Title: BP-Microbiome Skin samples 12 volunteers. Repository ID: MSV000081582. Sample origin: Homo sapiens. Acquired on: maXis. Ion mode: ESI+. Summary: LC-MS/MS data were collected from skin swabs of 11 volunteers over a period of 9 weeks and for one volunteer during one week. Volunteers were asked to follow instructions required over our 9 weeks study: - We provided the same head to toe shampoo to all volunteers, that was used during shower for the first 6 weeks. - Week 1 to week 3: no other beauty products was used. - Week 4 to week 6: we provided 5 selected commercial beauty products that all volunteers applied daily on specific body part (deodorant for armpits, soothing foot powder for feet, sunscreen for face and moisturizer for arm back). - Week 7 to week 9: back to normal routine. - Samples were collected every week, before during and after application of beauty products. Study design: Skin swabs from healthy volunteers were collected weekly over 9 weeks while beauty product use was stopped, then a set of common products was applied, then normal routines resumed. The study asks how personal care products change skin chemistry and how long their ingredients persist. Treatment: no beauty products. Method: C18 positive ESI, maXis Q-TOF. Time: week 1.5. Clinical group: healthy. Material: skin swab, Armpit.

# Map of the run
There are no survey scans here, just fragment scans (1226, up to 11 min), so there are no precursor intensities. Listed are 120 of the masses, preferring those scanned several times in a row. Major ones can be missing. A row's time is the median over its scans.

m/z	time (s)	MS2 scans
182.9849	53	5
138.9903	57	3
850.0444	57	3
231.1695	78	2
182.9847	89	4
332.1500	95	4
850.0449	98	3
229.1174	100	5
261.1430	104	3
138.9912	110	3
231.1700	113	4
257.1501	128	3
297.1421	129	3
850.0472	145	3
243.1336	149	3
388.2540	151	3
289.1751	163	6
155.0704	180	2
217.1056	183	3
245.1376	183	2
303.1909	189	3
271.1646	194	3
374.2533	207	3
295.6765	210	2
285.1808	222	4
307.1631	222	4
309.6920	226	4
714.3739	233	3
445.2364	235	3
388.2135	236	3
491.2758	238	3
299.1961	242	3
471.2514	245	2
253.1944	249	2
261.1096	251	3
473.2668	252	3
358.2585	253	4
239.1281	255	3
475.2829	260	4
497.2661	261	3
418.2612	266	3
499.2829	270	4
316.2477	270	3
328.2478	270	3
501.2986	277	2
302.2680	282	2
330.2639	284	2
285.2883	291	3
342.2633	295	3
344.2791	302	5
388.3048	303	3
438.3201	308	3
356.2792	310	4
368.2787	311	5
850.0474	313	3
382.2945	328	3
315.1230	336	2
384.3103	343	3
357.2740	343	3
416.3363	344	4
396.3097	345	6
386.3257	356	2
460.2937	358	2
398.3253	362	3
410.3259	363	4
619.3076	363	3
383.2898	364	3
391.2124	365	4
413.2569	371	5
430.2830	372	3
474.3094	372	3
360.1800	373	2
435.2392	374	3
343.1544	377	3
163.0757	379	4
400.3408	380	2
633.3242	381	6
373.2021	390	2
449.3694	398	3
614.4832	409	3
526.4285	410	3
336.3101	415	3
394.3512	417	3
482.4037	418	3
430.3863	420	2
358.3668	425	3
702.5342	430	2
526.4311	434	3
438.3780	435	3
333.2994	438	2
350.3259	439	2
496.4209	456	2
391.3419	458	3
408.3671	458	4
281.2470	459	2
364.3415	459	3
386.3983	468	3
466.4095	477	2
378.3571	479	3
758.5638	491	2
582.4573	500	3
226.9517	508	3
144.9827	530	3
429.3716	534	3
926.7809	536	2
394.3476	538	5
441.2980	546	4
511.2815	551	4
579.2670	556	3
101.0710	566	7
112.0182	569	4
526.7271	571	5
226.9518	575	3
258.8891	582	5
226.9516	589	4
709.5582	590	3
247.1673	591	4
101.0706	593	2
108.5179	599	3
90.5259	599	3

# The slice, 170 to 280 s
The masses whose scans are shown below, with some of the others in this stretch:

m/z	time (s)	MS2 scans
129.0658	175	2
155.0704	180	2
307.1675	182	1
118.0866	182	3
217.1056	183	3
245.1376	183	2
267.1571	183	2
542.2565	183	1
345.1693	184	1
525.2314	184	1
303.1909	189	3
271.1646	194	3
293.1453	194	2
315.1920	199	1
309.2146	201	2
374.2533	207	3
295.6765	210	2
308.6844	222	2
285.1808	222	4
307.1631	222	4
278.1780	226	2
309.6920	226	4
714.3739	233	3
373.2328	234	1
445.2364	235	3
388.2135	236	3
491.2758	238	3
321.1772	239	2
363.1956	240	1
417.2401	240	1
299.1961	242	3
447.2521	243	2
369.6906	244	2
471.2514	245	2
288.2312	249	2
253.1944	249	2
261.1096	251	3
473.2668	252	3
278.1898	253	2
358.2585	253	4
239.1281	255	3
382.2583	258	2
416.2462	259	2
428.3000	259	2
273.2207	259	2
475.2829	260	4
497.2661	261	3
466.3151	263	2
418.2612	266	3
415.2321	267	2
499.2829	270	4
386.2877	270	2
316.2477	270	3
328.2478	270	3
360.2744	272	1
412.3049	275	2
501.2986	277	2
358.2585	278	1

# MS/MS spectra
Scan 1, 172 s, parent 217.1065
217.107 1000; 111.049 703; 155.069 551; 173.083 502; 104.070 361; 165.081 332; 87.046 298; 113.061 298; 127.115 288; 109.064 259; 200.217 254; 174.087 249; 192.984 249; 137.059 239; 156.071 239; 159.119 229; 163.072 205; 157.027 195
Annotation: Ion formula C10H17O5+; adduct and structure open. A better scan would help confirm this. Much of the strong signal is not assigned to this ion.

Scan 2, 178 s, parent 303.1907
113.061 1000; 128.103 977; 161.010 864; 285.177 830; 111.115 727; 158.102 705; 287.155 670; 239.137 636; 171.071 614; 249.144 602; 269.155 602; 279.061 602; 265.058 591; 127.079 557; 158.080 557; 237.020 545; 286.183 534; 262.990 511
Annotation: Ion formula probably C14H27N2O5+. A better scan would help confirm this. Much of the strong signal is not assigned to this ion.

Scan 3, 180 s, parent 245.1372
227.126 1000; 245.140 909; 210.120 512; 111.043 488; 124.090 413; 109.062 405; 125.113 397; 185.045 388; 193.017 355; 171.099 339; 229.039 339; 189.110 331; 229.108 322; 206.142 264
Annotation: Mass differences fit H2O to 227.126. Ion formula probably C12H21O5+. A better scan would help confirm this.

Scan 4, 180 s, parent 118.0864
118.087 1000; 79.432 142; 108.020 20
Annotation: Ion formula probably C5H12NO2+. A better scan would help confirm this.

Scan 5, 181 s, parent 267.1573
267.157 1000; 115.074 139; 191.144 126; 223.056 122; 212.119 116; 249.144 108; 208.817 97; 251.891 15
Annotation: Ion formula probably C15H23O4+. A better scan would help confirm this. (p = 0.84).
Ranked candidates for C15H22O4 [M+H]+:
- CC1=COC2OC3(C)CCC4C(C)CCC1C24OO3: 19%
- CC1CCC(O)C23OC4C(OC(C)(C)C4C12C)C3=O: 4%
- isonordoperoxide, CC1CC(=O)C2=C1C(O)C1(C(C)C)CCC2(C)OO1: 4%
- something else: 73%

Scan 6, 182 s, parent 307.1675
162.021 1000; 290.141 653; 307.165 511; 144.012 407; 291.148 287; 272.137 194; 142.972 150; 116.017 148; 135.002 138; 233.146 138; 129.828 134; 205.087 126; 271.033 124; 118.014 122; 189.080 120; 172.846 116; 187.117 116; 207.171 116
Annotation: Mass differences fit NH3 to 290.141. Ranked ion formulas (unconfirmed): C13H27N2O4S+, score 0.58. The first would be C13H26N2O4S as [M+H]+. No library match.

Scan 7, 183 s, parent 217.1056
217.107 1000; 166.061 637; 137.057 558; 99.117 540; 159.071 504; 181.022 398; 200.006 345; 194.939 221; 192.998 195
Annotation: Ion formula probably C10H17O5+. A better scan would help confirm this.

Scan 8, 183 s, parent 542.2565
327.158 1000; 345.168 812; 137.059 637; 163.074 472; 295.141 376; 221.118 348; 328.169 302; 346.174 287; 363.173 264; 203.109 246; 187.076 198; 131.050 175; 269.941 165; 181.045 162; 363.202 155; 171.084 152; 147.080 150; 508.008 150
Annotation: Ion formula probably C26H40NO11+.

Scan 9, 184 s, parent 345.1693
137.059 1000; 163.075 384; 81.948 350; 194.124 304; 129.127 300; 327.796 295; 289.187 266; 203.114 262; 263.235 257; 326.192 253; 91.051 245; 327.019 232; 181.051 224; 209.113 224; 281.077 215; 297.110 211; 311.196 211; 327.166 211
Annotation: Ion formula probably C20H25O5+. Much of the strong signal is not assigned to this ion.

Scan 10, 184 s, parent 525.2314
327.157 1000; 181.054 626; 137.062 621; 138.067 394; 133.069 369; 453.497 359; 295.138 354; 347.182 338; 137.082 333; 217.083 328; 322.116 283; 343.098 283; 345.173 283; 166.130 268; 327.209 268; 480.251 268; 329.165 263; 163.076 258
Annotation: Ion formula probably C26H37O11+. A better scan would help confirm this. Much of the strong signal is not assigned to this ion.

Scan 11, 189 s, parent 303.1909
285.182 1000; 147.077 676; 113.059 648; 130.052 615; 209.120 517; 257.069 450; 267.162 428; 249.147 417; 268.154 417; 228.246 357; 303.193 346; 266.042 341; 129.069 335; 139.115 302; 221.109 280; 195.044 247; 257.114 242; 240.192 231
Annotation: Mass differences fit H2O to 285.182, H2O + NH3 to 268.154. Ion formula C14H27N2O5+; adduct and structure open. A better scan would help confirm this.

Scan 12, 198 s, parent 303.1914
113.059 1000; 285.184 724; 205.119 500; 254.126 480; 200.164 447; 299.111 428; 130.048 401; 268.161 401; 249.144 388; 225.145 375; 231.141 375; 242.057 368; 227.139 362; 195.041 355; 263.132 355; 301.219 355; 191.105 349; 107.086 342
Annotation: Mass differences fit C6H6 to 225.145. Ion formula C14H27N2O5+; adduct and structure open. A better scan would help confirm this.

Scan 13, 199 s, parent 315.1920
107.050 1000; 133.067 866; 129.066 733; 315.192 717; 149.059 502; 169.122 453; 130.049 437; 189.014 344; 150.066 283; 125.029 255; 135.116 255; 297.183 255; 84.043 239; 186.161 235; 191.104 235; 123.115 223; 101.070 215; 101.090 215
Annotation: Mass differences fit H2O to 297.183. Low-mass fragments fit 101.070 C4H9N2O+. Formula: undetermined. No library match.

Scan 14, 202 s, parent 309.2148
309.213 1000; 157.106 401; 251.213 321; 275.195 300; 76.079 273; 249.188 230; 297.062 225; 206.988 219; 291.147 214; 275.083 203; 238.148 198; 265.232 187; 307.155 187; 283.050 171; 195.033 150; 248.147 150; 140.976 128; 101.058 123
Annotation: Ion formula probably C15H30N2NaO3+. Another ion of the same compound would help confirm this.

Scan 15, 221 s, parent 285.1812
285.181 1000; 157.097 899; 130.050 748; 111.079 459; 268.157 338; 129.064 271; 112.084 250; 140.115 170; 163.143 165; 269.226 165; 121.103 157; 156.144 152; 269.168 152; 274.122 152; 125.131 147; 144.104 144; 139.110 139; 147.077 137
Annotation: Ion C14H25N2O4+, likely [M+H]+ of C14H24N2O4; structure open. (p = 0.83)

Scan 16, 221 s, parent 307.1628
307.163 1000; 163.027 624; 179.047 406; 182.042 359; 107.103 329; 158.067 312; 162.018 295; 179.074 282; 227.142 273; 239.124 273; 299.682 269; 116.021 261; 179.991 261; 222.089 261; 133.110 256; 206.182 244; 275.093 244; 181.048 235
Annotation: Elutes with scan 15, and together they fit one molecule, C14H24N2O4, as [M+H]+ there and [M+Na]+ here. That would make the ion C14H24N2NaO4+.

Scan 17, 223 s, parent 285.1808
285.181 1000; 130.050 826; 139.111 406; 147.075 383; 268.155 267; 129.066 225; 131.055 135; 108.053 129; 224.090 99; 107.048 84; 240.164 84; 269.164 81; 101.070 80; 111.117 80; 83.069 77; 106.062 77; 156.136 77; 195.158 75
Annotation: Mass differences fit NH3 to 268.155. A weak lead: FA 9:1 amide of glutamine, C14H24N2O4, [M+H]+. (p = 0.55)

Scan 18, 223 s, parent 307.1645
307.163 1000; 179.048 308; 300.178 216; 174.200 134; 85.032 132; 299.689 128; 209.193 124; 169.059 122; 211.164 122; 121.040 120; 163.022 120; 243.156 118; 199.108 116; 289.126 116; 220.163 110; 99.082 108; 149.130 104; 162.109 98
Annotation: Comes out with scan 17, and together they fit one molecule, C14H24N2O4, as [M+H]+ there and [M+Na]+ here. The ion is then C14H24N2NaO4+.

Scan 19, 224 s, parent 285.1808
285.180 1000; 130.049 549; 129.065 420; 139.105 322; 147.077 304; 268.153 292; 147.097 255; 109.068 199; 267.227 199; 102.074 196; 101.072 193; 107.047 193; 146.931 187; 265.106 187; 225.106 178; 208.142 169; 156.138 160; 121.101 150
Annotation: Mass differences fit NH3 to 268.153, C5H7NO3 to 156.138. Ion C14H25N2O4+, likely [M+H]+ of C14H24N2O4; structure open.

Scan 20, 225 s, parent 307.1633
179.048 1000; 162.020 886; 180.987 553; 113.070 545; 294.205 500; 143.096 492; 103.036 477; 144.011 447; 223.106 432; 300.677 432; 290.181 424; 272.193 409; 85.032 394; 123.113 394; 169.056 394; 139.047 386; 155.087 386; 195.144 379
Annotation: Comes out with scan 17, and together they fit one molecule, C14H24N2O4, as [M+H]+ there and [M+Na]+ here. So this ion is probably C14H24N2NaO4+.

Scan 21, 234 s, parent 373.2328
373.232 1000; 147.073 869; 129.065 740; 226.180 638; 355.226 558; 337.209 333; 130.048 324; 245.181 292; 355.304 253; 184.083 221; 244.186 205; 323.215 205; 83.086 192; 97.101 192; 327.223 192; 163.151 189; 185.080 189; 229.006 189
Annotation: Mass differences fit 2 H2O to 337.209. Ion formula C18H33N2O6+; adduct and structure open.

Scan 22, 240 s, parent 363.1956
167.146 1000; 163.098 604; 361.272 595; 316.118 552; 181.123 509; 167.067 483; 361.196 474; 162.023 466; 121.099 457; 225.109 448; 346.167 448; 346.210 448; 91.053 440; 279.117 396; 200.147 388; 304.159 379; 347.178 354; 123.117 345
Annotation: Mass differences fit NH3 to 346.167. Low-mass fragments fit 123.117 C9H15+. Formula: undetermined. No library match.

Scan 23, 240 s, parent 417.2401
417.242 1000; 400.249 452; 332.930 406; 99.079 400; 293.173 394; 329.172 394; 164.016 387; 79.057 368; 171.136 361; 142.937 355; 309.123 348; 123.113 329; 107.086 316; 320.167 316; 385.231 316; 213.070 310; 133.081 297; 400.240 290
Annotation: Low-mass fragments fit 107.086 C8H11+. Formula: undetermined. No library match.

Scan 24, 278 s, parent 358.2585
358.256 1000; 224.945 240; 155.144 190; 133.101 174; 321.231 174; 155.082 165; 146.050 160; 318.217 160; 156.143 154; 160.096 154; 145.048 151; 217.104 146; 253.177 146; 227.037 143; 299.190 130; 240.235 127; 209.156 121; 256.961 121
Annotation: Low-mass fragments fit 155.144 C10H19O+, 133.101 C10H13+. Formula: undetermined. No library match.

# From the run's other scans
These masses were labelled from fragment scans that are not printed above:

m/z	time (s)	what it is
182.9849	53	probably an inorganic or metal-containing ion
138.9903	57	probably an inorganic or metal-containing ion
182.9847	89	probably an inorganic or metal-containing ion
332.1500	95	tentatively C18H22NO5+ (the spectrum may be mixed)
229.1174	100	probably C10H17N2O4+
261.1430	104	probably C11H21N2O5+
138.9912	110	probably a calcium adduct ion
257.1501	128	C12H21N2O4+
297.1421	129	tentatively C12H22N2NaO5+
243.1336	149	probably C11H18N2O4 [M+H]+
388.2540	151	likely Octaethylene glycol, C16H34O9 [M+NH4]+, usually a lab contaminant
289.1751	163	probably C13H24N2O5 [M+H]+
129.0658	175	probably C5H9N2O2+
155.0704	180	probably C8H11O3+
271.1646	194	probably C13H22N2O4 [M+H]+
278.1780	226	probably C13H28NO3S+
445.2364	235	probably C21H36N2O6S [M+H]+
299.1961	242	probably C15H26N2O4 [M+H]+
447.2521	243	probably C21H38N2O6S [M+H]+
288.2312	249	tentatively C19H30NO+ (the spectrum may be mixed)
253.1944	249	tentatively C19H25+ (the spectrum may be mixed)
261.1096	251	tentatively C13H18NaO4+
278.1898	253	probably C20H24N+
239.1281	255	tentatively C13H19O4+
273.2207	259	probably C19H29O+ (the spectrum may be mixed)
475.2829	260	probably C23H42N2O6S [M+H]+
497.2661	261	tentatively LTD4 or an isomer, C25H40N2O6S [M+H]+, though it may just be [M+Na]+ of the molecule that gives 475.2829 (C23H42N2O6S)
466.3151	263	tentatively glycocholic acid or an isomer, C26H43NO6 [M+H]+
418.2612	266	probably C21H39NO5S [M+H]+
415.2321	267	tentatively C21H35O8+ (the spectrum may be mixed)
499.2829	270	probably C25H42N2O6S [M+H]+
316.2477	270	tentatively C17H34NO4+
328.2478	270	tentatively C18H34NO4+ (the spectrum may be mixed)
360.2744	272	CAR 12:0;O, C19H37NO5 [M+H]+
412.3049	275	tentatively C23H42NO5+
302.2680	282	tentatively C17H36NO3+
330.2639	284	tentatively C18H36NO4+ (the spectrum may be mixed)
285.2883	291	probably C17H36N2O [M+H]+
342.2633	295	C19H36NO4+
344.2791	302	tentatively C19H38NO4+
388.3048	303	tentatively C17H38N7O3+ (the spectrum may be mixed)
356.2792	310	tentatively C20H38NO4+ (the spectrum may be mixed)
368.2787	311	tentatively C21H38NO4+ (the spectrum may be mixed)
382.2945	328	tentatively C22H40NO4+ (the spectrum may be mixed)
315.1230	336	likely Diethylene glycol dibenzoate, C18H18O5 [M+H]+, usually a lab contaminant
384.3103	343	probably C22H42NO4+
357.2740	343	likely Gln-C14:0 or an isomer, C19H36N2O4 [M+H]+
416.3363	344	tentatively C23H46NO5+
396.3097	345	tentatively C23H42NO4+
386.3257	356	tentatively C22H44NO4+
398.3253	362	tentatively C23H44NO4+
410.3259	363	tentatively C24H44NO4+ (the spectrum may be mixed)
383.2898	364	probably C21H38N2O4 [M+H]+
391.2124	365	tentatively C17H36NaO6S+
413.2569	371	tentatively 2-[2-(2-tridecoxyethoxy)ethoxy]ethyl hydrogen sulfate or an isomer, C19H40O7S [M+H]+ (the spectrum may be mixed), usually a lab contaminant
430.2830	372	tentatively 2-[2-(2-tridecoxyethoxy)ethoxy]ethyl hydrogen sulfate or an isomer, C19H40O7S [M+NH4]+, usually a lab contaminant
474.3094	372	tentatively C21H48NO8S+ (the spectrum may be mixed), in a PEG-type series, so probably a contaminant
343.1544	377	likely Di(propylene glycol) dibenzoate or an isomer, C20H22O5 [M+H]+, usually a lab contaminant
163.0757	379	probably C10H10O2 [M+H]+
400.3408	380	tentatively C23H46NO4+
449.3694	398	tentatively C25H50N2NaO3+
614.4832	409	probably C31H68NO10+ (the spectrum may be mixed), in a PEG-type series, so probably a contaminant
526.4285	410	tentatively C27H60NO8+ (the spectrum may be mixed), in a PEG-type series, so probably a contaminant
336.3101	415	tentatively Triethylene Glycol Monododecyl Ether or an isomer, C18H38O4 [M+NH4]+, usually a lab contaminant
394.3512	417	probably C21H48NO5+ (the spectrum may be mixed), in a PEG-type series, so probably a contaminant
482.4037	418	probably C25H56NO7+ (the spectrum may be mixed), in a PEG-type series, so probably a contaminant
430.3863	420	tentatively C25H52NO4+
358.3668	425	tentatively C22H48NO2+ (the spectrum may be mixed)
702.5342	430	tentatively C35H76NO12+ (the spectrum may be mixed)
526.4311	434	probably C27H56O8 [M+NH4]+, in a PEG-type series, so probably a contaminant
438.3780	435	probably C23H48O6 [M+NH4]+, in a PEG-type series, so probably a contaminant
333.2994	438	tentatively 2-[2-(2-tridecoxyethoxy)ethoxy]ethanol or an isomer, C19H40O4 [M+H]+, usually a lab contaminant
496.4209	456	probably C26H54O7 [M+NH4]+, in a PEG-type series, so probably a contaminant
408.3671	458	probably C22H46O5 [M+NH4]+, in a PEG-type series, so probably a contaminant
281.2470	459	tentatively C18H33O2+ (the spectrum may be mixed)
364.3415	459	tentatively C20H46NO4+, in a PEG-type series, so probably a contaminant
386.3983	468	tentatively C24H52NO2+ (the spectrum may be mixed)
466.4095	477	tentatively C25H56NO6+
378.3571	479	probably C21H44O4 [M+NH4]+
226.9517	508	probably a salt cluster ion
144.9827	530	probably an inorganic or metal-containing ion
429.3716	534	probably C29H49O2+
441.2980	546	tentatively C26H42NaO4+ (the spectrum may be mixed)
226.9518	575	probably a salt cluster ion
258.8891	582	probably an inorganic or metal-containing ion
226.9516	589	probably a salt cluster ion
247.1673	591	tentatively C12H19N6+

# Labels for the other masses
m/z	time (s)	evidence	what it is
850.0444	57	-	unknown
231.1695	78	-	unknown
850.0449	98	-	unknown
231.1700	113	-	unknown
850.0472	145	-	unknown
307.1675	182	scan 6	unknown
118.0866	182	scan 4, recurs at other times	tentatively C5H12NO2+ (perhaps background, or a peak's tail)
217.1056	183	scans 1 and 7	probably C10H17O5+ (the spectrum may be mixed)
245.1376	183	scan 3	tentatively C12H21O5+
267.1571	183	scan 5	tentatively C15H23O4+
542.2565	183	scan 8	tentatively C26H40NO11+
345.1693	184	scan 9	tentatively C20H25O5+ (the spectrum may be mixed)
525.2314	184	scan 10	tentatively C26H37O11+ (the spectrum may be mixed)
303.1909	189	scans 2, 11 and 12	tentatively C14H27N2O5+ (the spectrum may be mixed)
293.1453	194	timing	probably [M+Na]+ of the molecule that gives 271.1646 (C13H22N2O4)
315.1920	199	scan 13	unknown
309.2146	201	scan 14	tentatively C15H30N2NaO3+
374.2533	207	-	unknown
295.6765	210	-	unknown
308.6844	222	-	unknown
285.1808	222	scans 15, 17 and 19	tentatively FA 9:1 amide of glutamine, C14H24N2O4 [M+H]+
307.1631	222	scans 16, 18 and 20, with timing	probably [M+Na]+ of the molecule that gives 285.1808 (tentatively FA 9:1 amide of glutamine)
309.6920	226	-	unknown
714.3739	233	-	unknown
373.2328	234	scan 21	probably C18H33N2O6+
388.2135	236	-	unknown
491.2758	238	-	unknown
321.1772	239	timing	probably [M+Na]+ of the molecule that gives 299.1961 (C15H26N2O4)
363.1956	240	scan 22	unknown
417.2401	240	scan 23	unknown
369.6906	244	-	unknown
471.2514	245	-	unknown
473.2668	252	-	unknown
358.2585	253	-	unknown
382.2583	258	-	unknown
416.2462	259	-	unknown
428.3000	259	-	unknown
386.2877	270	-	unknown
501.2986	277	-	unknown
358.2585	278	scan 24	unknown
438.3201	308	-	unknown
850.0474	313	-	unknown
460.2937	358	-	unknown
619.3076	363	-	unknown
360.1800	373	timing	probably [M+NH4]+ of the molecule that gives 343.1544 (likely Di(propylene glycol) dibenzoate or an isomer), usually a lab contaminant
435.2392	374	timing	probably [M+Na]+ of the molecule that gives 413.2569 (C19H40O7S), usually a lab contaminant
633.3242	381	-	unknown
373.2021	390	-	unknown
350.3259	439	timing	probably [M+NH4]+ of the molecule that gives 333.2994 (tentatively 2-[2-(2-tridecoxyethoxy)ethoxy]ethanol or an isomer), usually a lab contaminant
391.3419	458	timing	probably [M+H]+ of the molecule that gives 408.3671 (C22H46O5), in a PEG-type series, so probably a contaminant
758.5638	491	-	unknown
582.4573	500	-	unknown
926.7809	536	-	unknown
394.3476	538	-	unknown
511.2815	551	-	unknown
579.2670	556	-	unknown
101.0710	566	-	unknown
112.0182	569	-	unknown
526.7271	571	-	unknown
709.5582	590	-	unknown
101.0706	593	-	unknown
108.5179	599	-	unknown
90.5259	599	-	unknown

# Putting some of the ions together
- At 194 s, 2 masses probably come from one molecule, C13H22N2O4: 271.1646 [M+H]+ and 293.1453 [M+Na]+.
- At 222 s, 2 masses probably come from one molecule, tentatively FA 9:1 amide of glutamine (C14H24N2O4): 285.1808 [M+H]+ and 307.1631 [M+Na]+.
- At 242 s, 2 masses probably come from one molecule, C15H26N2O4: 299.1961 [M+H]+ and 321.1772 [M+Na]+.
- At 371 s, 2 masses probably come from one molecule, tentatively 2-[2-(2-tridecoxyethoxy)ethoxy]ethyl hydrogen sulfate or an isomer (C19H40O7S), usually a lab contaminant: 413.2569 [M+H]+ and 435.2392 [M+Na]+.
- At 377 s, 2 masses probably come from one molecule, likely Di(propylene glycol) dibenzoate or an isomer (C20H22O5), usually a lab contaminant: 343.1544 [M+H]+ and 360.1800 [M+NH4]+.
- At 438 s, 2 masses probably come from one molecule, tentatively 2-[2-(2-tridecoxyethoxy)ethoxy]ethanol or an isomer (C19H40O4), usually a lab contaminant: 333.2994 [M+H]+ and 350.3259 [M+NH4]+.
- At 458 s, 2 masses probably come from one molecule, C22H46O5, in a PEG-type series, so probably a contaminant: 408.3671 [M+NH4]+ and 391.3419 [M+H]+.